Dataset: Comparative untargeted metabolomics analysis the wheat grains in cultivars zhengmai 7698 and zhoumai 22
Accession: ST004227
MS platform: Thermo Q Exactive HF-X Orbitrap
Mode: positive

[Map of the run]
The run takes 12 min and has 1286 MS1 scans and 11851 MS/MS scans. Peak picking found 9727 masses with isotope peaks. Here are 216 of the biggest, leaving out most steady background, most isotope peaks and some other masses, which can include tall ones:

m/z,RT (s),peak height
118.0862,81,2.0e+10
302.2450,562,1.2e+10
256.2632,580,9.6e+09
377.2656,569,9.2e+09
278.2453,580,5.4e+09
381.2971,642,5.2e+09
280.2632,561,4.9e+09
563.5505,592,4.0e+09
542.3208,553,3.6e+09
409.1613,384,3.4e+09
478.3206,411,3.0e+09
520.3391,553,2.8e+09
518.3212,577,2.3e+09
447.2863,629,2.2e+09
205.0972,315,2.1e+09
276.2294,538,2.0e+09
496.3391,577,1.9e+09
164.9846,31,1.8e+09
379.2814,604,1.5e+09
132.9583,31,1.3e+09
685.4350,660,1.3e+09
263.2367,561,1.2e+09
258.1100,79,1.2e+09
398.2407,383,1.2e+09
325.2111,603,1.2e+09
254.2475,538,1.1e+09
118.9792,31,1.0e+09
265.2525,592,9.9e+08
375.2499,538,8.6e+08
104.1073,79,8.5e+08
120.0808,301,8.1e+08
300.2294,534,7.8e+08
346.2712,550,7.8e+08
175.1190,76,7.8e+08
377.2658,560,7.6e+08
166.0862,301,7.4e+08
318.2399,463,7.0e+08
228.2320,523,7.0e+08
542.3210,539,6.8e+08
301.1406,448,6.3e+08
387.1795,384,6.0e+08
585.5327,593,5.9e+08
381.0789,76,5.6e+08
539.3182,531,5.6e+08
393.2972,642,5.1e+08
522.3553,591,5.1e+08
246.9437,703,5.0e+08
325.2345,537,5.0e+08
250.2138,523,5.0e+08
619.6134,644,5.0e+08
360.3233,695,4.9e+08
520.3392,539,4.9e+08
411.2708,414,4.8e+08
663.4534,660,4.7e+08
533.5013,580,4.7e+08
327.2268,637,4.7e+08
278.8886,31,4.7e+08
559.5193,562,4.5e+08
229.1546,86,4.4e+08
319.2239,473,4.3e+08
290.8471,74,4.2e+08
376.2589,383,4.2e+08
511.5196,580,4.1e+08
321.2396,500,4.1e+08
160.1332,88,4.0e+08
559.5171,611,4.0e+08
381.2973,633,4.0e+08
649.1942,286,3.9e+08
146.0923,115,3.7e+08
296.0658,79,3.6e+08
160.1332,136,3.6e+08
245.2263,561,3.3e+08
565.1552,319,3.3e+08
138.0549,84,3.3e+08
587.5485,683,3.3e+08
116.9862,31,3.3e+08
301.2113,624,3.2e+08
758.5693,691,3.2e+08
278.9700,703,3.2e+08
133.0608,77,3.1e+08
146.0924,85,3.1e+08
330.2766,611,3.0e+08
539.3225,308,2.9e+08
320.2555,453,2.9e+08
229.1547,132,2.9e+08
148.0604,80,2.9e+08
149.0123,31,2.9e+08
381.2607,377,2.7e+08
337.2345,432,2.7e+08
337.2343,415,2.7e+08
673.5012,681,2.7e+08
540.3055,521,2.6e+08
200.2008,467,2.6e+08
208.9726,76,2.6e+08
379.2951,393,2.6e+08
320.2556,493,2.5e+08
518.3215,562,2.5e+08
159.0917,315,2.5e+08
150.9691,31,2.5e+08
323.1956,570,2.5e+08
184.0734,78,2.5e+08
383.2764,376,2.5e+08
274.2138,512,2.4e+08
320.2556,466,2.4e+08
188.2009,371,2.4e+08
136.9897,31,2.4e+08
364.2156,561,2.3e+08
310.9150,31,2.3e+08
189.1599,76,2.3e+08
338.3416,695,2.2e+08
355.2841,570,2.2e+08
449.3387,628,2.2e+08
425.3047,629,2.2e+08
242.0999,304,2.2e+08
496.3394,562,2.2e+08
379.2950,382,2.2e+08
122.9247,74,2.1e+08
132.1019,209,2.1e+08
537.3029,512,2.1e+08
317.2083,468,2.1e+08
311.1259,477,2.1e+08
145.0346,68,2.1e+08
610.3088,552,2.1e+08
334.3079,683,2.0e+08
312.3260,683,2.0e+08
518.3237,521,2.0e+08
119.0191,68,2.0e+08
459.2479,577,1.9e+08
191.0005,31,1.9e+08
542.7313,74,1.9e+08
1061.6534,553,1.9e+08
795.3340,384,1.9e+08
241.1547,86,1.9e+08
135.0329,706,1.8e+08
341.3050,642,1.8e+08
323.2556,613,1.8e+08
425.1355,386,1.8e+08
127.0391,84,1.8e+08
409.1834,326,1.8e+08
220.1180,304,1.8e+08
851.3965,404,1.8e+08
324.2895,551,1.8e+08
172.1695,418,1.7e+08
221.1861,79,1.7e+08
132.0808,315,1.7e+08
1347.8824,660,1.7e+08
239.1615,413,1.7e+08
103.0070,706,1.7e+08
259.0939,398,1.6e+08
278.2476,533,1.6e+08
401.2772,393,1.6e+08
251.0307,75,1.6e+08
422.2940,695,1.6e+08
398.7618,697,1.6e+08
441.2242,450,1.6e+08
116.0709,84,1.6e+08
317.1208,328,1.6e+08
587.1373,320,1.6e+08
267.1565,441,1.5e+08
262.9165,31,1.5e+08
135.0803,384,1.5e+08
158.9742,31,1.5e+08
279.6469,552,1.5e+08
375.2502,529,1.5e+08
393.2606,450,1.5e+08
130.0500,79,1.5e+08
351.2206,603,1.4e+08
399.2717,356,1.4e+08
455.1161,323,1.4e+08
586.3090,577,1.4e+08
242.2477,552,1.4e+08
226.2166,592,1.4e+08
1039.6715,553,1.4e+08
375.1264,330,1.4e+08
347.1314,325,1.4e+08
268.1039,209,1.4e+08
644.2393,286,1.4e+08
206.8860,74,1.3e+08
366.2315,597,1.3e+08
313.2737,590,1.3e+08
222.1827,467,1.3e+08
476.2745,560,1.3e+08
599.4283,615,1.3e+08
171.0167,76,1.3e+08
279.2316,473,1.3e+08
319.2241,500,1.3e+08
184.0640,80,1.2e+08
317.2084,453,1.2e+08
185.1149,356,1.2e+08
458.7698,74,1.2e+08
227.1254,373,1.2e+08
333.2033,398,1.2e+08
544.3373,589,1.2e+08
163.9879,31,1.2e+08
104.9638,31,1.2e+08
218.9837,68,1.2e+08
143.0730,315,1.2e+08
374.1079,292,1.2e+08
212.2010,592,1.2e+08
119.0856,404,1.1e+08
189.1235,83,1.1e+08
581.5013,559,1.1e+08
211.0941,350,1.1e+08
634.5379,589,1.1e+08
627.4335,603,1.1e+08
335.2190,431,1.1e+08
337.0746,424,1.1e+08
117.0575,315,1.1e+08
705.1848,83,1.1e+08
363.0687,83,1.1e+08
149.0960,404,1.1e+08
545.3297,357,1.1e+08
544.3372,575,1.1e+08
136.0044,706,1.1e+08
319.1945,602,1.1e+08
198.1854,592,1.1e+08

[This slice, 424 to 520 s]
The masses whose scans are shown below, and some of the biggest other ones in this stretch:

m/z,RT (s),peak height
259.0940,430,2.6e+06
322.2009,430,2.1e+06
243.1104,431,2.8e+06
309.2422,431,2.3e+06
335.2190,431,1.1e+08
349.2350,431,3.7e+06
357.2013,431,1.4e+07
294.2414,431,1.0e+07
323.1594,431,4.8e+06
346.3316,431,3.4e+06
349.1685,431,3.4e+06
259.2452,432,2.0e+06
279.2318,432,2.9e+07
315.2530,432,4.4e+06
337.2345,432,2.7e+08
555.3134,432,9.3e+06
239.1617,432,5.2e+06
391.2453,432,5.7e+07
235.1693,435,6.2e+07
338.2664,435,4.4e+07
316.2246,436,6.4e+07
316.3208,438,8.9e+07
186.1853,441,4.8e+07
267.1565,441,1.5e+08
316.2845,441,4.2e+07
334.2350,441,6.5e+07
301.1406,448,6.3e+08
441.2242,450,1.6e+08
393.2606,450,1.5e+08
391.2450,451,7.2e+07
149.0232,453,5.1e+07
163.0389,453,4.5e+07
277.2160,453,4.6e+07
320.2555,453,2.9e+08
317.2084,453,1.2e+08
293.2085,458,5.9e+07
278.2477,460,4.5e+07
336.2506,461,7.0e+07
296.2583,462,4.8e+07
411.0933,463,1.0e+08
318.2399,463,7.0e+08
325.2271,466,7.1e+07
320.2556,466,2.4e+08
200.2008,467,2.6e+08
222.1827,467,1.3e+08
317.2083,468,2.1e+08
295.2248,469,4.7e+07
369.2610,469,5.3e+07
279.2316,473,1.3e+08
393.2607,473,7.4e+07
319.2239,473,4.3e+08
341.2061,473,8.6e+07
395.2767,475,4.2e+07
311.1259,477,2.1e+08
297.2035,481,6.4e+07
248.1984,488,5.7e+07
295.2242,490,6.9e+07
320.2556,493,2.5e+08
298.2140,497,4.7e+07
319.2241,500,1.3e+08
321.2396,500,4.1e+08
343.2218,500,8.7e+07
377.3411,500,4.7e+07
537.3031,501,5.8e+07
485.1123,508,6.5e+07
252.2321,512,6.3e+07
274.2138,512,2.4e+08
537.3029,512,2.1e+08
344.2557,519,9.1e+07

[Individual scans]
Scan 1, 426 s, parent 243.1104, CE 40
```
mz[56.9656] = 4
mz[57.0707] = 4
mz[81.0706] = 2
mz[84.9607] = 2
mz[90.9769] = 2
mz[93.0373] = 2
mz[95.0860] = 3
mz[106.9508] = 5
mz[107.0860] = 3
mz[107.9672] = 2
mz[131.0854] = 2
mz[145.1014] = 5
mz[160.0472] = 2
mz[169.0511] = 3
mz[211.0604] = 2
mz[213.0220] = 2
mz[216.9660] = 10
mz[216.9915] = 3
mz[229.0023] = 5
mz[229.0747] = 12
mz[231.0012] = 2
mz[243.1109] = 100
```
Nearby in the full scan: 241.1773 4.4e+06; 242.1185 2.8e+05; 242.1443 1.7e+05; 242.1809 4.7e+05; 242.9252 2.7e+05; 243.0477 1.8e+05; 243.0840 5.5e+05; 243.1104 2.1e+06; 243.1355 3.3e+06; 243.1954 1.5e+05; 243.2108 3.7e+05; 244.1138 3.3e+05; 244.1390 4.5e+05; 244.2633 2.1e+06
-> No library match. Formula: undetermined. Small ions: 169.0511 C9H5N4+, 145.1014 C11H13+, 107.0860 C8H11+, 95.0860 C7H11+, 81.0706 C6H9+. The spectrum may be mixed.

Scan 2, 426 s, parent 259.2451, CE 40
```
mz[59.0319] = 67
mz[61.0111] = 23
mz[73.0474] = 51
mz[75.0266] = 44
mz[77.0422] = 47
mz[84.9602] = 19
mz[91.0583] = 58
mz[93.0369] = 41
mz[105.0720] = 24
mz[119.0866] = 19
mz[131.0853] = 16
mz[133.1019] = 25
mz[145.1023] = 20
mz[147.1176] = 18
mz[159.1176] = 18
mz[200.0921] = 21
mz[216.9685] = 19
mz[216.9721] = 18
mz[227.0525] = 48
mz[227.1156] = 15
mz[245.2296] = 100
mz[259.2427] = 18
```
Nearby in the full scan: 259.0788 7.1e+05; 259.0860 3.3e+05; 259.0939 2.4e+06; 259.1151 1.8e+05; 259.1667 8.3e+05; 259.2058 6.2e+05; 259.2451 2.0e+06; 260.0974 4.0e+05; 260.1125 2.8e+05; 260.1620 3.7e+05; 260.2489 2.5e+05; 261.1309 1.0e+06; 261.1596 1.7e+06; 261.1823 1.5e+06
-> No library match. Formula: undetermined. The spectrum may be mixed.

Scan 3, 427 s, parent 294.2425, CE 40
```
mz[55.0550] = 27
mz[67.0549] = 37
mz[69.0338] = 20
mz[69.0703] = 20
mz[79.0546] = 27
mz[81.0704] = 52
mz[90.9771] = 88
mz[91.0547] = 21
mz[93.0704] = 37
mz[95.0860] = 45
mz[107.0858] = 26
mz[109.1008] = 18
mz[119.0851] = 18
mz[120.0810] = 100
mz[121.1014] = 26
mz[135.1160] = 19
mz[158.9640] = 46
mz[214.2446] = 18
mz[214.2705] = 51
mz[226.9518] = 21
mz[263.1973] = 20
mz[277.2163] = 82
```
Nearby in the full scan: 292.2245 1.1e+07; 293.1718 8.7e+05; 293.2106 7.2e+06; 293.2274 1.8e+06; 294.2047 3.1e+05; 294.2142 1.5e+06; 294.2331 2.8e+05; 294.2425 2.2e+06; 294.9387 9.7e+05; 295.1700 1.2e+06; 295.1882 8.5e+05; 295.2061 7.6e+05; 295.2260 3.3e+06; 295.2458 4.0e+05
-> Tentative composition C18H32NO2+. The spectrum may be mixed.

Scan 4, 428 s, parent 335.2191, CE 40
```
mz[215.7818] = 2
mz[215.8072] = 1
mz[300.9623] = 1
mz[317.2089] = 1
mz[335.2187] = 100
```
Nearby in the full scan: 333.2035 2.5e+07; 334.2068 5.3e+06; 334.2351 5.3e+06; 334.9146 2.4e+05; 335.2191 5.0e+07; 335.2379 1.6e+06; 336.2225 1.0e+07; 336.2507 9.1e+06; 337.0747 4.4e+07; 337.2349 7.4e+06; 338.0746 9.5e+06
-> Tentative composition C18H32NaO4+. A better scan would help confirm this.

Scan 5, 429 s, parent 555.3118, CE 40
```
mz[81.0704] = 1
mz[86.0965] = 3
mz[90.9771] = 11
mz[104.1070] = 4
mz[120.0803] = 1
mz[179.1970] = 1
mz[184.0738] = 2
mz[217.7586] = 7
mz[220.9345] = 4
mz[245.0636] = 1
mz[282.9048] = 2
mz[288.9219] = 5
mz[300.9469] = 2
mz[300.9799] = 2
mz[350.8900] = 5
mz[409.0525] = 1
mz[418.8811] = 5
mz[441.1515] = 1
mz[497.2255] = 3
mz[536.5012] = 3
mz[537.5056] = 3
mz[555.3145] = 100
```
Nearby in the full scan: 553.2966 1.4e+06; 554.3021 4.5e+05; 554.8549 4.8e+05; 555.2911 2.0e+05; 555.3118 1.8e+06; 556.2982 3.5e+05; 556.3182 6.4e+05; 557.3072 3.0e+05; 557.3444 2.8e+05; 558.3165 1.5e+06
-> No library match. Formula: undetermined. Small ions: 104.1070 C5H14NO+, 86.0965 C5H12N+, 81.0704 C6H9+. Commonly read as 104.1070 (choline), though other structures fit.

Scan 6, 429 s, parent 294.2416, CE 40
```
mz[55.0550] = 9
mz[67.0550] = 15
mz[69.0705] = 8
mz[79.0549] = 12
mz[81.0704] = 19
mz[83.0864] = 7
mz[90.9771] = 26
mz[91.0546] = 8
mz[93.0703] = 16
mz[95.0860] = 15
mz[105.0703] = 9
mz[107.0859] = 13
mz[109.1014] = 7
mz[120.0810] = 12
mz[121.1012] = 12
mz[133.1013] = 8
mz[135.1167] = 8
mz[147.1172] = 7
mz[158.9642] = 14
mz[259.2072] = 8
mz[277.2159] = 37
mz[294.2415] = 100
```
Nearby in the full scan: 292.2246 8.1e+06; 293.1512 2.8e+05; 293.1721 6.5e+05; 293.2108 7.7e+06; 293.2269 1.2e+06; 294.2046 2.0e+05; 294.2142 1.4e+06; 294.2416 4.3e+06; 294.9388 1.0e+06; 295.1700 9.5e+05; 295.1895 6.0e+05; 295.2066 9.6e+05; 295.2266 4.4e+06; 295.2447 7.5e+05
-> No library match. Formula: undetermined. Losses from the precursor: NH3 to 277.2159. Small ions: 107.0859 C8H11+, 95.0860 C7H11+, 93.0703 C7H9+, 81.0704 C6H9+, 67.0550 C5H7+.

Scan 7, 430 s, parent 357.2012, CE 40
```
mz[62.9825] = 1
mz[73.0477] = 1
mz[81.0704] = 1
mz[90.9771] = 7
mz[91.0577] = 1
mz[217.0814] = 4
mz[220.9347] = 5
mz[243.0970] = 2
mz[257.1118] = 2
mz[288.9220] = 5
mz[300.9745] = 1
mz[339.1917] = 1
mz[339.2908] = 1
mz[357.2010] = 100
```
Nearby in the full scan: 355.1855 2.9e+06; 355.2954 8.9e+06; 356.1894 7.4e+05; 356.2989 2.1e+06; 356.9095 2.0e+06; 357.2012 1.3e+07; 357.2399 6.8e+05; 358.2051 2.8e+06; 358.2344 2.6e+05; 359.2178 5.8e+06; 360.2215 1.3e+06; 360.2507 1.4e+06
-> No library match. Formula: undetermined. Losses from the precursor: H2O to 339.1917. Small ions: 81.0704 C6H9+.

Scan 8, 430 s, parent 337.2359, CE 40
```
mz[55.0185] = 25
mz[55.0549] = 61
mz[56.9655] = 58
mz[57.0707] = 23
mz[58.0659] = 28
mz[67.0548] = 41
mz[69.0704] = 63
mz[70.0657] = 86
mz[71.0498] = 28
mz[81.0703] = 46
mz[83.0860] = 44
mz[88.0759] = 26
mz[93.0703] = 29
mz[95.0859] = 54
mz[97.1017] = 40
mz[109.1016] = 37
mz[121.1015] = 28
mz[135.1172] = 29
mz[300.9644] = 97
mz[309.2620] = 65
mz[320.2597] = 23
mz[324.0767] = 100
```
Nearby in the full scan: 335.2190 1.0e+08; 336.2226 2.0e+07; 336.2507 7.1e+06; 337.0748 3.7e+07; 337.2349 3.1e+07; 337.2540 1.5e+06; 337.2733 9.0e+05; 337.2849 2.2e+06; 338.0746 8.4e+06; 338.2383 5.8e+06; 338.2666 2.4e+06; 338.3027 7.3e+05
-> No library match. Formula: undetermined. Small ions: 95.0859 C7H11+, 81.0703 C6H9+, 70.0657 C4H8N+, 69.0704 C5H9+, 55.0549 C4H7+. Commonly read as 70.0657 (proline immonium), though other structures fit. The spectrum may be mixed.

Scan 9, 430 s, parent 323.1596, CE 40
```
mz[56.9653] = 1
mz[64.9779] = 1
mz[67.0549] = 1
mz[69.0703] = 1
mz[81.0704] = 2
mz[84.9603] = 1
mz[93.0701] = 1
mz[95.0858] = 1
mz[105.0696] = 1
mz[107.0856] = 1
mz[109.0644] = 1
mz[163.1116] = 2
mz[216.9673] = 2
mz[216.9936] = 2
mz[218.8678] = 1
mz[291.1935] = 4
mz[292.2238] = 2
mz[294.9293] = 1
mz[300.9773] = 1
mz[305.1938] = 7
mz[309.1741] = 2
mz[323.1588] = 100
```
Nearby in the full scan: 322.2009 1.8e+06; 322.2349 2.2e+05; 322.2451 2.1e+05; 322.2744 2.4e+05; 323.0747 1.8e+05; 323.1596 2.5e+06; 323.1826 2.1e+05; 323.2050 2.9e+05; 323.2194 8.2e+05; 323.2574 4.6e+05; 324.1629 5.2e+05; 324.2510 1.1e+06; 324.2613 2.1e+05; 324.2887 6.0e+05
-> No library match. Formula: undetermined. Small ions: 107.0856 C8H11+, 95.0858 C7H11+, 93.0701 C7H9+, 81.0704 C6H9+, 69.0703 C5H9+.

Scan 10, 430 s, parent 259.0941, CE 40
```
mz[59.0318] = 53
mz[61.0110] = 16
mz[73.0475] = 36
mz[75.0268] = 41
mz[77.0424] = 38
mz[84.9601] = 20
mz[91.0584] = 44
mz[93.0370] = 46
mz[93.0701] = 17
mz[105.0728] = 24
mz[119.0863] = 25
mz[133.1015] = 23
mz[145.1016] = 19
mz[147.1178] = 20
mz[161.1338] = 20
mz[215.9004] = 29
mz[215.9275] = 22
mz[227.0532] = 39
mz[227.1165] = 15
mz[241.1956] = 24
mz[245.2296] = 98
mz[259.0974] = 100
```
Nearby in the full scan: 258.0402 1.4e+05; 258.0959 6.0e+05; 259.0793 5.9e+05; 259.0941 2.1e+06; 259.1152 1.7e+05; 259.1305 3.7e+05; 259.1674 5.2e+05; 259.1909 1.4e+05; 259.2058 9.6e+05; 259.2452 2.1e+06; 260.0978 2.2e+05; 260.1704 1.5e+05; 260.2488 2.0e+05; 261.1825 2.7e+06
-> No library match. Formula: undetermined. Small ions: 147.1178 C11H15+, 145.1016 C11H13+, 133.1015 C10H13+, 119.0863 C9H11+, 93.0701 C7H9+. The spectrum may be mixed.

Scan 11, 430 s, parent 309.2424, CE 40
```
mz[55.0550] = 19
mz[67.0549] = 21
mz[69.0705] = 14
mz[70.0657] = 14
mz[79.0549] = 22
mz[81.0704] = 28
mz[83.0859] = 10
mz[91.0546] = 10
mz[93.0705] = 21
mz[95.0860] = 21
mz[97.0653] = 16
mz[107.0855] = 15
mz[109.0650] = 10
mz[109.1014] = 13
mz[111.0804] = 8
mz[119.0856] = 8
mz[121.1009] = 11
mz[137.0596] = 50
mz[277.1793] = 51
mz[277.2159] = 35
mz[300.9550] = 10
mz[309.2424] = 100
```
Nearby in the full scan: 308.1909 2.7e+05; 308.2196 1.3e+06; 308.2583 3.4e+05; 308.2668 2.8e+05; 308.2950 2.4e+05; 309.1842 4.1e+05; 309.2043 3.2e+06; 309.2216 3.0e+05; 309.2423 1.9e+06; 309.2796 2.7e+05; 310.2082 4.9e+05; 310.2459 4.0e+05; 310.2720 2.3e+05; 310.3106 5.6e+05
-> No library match. Formula: undetermined. Losses from the precursor: CH4O to 277.2159. Small ions: 95.0860 C7H11+, 93.0705 C7H9+, 81.0704 C6H9+, 79.0549 C6H7+, 67.0549 C5H7+. The spectrum may be mixed.

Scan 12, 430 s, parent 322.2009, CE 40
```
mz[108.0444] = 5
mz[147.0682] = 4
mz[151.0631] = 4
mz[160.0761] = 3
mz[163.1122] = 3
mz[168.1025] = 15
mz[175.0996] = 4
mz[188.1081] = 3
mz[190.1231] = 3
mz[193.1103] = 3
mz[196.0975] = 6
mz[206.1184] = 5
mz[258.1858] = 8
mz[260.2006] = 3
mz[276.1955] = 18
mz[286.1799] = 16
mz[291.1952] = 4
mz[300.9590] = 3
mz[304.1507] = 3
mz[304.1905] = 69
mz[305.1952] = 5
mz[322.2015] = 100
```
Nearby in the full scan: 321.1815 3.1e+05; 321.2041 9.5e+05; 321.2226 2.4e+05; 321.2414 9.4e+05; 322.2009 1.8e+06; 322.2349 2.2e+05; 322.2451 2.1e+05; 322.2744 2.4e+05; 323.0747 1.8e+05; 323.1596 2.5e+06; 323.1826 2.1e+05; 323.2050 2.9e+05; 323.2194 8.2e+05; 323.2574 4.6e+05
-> Assigned ions: 304.1905 C18H26NO3+, 286.1799 C18H24NO2+, 276.1955 C17H26NO2+, 258.1858 C17H24NO+, 196.0975 C10H14NO3+, 168.1025 C9H14NO2+. C18H28NO4+; most likely C18H27NO4 as [M+H]+. No structure assigned.

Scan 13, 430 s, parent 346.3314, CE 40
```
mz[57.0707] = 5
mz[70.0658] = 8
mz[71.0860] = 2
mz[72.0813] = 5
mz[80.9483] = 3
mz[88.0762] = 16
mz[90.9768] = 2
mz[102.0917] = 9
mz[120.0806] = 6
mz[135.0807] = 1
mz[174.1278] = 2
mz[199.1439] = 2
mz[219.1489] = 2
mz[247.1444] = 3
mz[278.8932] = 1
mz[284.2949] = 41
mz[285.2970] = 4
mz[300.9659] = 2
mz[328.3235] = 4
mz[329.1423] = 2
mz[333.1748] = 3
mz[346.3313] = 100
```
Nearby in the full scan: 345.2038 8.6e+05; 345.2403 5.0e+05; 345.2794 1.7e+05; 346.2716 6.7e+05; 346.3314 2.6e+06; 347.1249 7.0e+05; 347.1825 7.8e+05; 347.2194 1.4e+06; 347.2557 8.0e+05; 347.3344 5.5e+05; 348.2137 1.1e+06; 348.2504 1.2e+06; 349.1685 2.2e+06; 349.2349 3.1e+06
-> Assigned product ions: 284.2949 C18H38NO+, 88.0762 C4H10NO+. [M+H]+ of C20H43NO3; a weak lead is 2-[2-(2-hydroxyethoxy)ethyl-tetradecylamino]ethanol, CCCCCCCCCCCCCCN(CCO)CCOCCO or something close to it.

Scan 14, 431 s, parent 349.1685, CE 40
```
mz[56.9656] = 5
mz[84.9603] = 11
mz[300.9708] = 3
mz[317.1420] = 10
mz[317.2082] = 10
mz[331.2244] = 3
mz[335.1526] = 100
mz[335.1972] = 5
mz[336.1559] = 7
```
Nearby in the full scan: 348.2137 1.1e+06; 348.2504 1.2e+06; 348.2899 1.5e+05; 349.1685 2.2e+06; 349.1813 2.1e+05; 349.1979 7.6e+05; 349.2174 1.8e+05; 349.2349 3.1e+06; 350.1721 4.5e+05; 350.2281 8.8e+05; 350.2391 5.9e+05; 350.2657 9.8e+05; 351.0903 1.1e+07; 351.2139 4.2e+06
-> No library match. Ranked ion formulas (unconfirmed): C16H29O6S+, score 0.13. The spectrum may be mixed.

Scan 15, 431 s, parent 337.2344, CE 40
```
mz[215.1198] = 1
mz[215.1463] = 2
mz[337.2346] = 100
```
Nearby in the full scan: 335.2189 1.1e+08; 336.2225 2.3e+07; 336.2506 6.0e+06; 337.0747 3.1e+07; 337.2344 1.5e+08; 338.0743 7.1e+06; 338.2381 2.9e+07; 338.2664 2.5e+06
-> Ion formula C18H34NaO4+; adduct and structure open. This ion alone may not settle the call.

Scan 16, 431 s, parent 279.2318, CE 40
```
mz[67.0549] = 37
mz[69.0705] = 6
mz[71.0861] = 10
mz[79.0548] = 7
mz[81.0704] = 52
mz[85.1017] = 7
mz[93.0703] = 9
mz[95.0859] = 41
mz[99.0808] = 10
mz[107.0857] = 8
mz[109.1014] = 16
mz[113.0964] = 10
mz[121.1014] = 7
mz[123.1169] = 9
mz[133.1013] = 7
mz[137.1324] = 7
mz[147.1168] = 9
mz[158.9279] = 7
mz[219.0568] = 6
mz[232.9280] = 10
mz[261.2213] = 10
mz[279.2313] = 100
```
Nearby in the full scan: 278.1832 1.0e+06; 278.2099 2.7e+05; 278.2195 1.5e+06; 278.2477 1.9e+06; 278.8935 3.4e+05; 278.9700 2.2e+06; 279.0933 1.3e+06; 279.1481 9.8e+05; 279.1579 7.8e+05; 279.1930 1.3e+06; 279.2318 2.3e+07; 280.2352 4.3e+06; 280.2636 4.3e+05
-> Fragment formulas: 109.1014 C8H13+, 95.0859 C7H11+, 81.0704 C6H9+, 67.0549 C5H7+. Ion formula C18H31O2+; adduct and structure open. Class: Fatty Acyls.

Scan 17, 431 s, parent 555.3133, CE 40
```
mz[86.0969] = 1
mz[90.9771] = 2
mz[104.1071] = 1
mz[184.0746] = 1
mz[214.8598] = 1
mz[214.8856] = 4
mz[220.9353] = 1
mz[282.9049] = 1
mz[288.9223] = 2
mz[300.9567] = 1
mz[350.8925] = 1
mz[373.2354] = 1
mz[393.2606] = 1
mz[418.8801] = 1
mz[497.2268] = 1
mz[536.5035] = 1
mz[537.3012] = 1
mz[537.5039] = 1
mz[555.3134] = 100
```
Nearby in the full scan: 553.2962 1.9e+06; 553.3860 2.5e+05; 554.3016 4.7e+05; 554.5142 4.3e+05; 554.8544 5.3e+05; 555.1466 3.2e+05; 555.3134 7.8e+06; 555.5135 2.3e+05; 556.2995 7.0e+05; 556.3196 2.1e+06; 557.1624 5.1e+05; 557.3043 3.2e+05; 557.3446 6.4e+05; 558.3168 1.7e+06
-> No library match. Formula: undetermined. Losses from the precursor: C6H10O5 to 393.2606. Small ions: 104.1071 C5H14NO+, 86.0969 C5H12N+. Commonly read as 104.1071 (choline), though other structures fit.

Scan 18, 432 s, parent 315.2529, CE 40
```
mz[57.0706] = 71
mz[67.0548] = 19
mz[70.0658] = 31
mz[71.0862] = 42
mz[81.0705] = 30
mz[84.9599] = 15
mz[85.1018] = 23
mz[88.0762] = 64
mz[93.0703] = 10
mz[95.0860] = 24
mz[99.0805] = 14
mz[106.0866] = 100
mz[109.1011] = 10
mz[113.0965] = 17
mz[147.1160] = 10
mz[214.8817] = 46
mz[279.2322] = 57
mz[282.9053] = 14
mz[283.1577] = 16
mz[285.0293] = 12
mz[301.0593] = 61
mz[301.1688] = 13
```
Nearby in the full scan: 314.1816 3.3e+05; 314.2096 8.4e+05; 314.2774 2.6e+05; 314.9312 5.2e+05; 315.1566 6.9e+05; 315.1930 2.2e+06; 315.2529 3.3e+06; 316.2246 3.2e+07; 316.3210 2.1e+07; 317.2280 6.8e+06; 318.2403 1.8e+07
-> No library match. Formula: undetermined. Losses from the precursor: 2 H2O to 279.2322. Small ions: 106.0866 C4H12NO2+, 88.0762 C4H10NO+, 71.0862 C5H11+, 70.0658 C4H8N+, 57.0706 C4H9+. Commonly read as 70.0658 (proline immonium), though other structures fit. The spectrum may be mixed.

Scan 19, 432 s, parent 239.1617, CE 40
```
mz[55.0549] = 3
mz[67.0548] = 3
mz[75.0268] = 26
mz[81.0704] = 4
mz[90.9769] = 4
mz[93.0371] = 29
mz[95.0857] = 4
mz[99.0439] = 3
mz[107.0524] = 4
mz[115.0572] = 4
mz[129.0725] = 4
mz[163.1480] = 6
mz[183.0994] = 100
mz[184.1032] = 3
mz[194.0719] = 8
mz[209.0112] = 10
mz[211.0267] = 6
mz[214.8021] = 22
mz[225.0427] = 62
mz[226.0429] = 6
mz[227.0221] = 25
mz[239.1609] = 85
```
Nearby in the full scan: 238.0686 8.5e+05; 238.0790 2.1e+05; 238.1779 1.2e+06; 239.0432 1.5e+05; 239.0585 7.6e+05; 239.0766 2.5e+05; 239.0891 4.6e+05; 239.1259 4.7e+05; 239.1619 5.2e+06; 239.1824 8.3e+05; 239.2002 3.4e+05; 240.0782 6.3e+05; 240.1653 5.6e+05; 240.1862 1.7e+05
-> Reads as siloxane background ion. A better scan would help confirm this.

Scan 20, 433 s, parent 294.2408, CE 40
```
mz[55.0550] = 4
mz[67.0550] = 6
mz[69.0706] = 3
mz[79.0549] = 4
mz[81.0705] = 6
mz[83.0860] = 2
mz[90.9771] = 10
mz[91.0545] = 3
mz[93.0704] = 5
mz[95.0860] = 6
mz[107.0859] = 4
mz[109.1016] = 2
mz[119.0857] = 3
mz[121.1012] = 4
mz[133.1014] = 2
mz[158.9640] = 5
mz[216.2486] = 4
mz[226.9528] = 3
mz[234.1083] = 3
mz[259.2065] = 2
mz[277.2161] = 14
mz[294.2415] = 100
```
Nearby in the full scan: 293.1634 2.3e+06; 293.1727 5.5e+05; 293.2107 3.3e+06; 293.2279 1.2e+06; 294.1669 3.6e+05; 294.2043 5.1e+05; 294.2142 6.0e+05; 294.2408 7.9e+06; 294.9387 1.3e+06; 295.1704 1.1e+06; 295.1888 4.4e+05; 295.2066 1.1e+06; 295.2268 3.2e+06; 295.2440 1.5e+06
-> Ion formula C16H33NNaO2+; adduct and structure open. Class: Carboxylic acids and derivatives. This ion alone may not settle the call.

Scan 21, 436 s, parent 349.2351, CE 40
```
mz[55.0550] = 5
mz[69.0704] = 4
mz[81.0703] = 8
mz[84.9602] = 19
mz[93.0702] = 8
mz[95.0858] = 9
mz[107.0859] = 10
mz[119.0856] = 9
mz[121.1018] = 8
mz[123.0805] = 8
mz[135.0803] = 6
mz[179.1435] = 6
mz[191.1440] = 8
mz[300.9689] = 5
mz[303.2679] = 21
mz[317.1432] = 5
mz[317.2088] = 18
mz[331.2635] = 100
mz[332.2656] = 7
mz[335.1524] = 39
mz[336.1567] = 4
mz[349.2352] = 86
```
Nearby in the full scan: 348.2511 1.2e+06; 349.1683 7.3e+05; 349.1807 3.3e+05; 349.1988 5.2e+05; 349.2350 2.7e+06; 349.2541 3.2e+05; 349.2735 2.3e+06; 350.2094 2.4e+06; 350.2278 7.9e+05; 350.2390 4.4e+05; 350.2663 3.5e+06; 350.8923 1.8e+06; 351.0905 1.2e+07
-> Fragment formulas: 317.2088 C18H30NaO3+, 107.0859 C8H11+, 95.0858 C7H11+. Tentative composition C19H34NaO4+. The spectrum may be mixed.

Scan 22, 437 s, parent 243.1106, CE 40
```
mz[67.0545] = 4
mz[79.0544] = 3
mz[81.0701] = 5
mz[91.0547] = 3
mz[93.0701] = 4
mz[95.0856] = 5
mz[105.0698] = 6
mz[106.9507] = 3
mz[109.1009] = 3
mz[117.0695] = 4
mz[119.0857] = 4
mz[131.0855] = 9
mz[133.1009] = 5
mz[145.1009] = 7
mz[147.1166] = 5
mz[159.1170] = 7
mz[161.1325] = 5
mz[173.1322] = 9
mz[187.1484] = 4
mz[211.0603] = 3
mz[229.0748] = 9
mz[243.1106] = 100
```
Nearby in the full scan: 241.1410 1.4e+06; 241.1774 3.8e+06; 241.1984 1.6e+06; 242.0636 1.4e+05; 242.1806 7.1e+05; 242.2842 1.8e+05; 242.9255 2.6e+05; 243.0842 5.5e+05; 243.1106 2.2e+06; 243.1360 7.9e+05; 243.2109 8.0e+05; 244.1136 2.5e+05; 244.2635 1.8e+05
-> Tentatively O=c1cccc2n1CC1CC2CN(CO)C1 (C12H16N2O2, [M+Na]+). This ion alone may not settle the call. The spectrum may be mixed.

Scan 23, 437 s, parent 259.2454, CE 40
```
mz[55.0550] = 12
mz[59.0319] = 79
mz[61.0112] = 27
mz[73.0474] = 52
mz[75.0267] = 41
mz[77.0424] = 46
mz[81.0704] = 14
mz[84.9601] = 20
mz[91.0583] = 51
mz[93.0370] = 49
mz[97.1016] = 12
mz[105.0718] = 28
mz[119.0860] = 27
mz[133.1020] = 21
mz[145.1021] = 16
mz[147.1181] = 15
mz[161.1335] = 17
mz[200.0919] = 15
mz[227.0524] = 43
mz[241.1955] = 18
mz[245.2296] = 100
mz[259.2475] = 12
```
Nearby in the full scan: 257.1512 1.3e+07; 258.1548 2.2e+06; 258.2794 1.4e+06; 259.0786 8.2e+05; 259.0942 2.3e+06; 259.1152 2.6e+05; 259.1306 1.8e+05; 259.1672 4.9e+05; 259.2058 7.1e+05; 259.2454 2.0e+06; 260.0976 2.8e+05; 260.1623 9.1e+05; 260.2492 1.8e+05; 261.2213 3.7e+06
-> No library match. Formula: undetermined. Small ions: 55.0550 C4H7+. The spectrum may be mixed.

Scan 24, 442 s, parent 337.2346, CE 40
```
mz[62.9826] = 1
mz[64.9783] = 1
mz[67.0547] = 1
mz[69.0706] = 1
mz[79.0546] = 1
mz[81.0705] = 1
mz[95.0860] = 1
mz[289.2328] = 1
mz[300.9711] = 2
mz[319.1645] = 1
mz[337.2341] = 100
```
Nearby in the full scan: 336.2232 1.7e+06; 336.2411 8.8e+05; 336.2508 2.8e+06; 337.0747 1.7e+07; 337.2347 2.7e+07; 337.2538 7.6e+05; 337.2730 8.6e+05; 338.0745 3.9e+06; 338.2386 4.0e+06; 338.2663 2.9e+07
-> Ion formula C18H34NaO4+; adduct and structure open. This ion alone may not settle the call.

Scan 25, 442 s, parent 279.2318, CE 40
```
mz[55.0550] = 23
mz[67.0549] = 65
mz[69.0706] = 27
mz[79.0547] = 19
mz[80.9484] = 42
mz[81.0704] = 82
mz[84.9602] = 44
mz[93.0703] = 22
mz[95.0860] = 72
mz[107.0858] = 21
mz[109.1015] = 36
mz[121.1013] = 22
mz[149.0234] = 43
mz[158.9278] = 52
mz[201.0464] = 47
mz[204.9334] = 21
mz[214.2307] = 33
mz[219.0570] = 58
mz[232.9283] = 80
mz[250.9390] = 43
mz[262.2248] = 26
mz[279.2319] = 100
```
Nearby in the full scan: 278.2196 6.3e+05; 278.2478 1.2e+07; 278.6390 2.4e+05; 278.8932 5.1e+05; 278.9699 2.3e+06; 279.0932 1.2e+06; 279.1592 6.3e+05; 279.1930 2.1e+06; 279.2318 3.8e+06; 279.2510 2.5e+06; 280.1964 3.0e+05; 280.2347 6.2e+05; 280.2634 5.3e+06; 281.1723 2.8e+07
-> Assigned product ions: 95.0860 C7H11+, 81.0704 C6H9+, 67.0549 C5H7+. Ion formula C18H31O2+; adduct and structure open. The spectrum may be mixed.

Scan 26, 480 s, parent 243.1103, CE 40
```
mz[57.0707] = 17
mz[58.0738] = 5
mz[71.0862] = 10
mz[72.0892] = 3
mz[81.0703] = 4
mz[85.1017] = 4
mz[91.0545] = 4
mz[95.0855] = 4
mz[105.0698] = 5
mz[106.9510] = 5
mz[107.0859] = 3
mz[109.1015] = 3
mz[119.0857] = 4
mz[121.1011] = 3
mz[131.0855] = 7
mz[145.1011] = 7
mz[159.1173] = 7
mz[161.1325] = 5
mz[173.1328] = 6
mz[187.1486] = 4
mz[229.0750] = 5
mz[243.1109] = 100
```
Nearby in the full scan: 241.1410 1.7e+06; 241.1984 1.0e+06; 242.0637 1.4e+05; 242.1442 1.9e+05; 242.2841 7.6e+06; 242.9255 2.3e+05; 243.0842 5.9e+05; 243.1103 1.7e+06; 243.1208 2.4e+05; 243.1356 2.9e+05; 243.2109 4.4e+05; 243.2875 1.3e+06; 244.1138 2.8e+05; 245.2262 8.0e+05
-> Tentatively O=c1cccc2n1CC1CC2CN(CO)C1 (C12H16N2O2, [M+Na]+). This ion alone may not settle the call. The spectrum may be mixed.

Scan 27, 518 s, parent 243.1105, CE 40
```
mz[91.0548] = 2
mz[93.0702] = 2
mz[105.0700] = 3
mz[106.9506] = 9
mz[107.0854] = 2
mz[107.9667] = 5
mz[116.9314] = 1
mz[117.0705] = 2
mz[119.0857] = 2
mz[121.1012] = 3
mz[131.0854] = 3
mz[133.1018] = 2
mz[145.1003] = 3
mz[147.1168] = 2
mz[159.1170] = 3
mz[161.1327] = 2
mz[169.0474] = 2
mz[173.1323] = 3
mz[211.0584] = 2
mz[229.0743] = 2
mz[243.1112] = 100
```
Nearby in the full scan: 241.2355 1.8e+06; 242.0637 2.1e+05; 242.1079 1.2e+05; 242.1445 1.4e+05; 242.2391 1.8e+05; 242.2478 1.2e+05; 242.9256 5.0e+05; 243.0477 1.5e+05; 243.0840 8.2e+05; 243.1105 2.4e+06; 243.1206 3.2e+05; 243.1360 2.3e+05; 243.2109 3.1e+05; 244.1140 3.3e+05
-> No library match. Formula: undetermined. Small ions: 131.0854 C10H11+, 121.1012 C9H13+, 107.0854 C8H11+, 105.0700 C8H9+, 93.0702 C7H9+.

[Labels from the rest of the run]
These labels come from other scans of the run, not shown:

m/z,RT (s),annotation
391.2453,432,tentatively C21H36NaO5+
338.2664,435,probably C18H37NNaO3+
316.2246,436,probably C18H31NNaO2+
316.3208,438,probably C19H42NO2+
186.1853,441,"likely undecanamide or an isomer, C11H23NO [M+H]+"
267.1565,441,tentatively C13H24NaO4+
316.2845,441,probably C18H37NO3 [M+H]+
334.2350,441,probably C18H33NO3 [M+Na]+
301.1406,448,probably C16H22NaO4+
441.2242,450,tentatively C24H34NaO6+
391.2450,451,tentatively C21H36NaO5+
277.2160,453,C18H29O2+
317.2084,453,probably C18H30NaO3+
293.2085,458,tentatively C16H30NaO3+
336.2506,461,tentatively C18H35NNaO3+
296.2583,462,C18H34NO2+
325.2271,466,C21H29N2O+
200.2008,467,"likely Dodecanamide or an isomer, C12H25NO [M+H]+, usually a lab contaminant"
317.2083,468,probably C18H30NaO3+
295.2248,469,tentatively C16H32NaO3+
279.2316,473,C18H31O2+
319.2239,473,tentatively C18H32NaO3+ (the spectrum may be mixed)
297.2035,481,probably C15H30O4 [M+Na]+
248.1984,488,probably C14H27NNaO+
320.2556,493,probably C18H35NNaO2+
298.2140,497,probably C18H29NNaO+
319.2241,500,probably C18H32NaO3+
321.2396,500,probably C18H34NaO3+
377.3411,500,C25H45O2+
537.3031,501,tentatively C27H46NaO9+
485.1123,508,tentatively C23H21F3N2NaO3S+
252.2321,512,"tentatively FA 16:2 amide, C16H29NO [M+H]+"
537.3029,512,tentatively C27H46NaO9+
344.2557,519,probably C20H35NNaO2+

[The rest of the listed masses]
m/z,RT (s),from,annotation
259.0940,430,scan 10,no label
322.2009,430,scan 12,probably C18H27NO4 [M+H]+
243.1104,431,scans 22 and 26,"tentatively O=c1cccc2n1CC1CC2CN(CO)C1, C12H16N2O2 [M+Na]+ (the spectrum may be mixed)"
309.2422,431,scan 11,no label
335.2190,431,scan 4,tentatively C18H32NaO4+
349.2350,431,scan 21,tentatively C19H34NaO4+ (the spectrum may be mixed)
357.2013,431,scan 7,no label
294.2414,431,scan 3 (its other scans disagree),tentatively C18H32NO2+ (the spectrum may be mixed)
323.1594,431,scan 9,no label
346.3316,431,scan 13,"tentatively 2-[2-(2-hydroxyethoxy)ethyl-tetradecylamino]ethanol or an isomer, C20H43NO3 [M+H]+, usually a lab contaminant"
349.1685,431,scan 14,no label
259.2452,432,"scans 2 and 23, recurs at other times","no label (perhaps background, or a peak's tail)"
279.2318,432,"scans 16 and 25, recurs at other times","C18H31O2+ (perhaps background, or a peak's tail)"
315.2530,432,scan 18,no label
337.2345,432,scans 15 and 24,probably C18H34NaO4+
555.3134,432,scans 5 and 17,no label
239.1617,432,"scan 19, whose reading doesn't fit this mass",no label
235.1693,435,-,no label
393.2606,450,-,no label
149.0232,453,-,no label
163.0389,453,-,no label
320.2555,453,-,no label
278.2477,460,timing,probably [M+H-H2O]+ of the molecule that gives 296.2583 (C18H33NO2)
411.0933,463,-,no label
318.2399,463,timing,probably [M+Na]+ of the molecule that gives 296.2583 (C18H33NO2)
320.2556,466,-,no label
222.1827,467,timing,"probably [M+Na]+ of the molecule that gives 200.2008 (likely Dodecanamide or an isomer), usually a lab contaminant"
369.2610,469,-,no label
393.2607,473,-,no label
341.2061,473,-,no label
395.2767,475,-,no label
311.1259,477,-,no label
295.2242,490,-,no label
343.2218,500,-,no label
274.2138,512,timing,probably [M+Na]+ of the molecule that gives 252.2321 (tentatively FA 16:2 amide)

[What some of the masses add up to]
- At 462 s, 3 masses probably come from one molecule, C18H33NO2: 296.2583 [M+H]+, 318.2399 [M+Na]+ and 278.2477 [M+H-H2O]+.
- At 467 s, 2 masses probably come from one molecule, likely Dodecanamide or an isomer (C12H25NO), usually a lab contaminant: 200.2008 [M+H]+ and 222.1827 [M+Na]+.
- At 512 s, 2 masses probably come from one molecule, tentatively FA 16:2 amide (C16H29NO): 252.2321 [M+H]+ and 274.2138 [M+Na]+.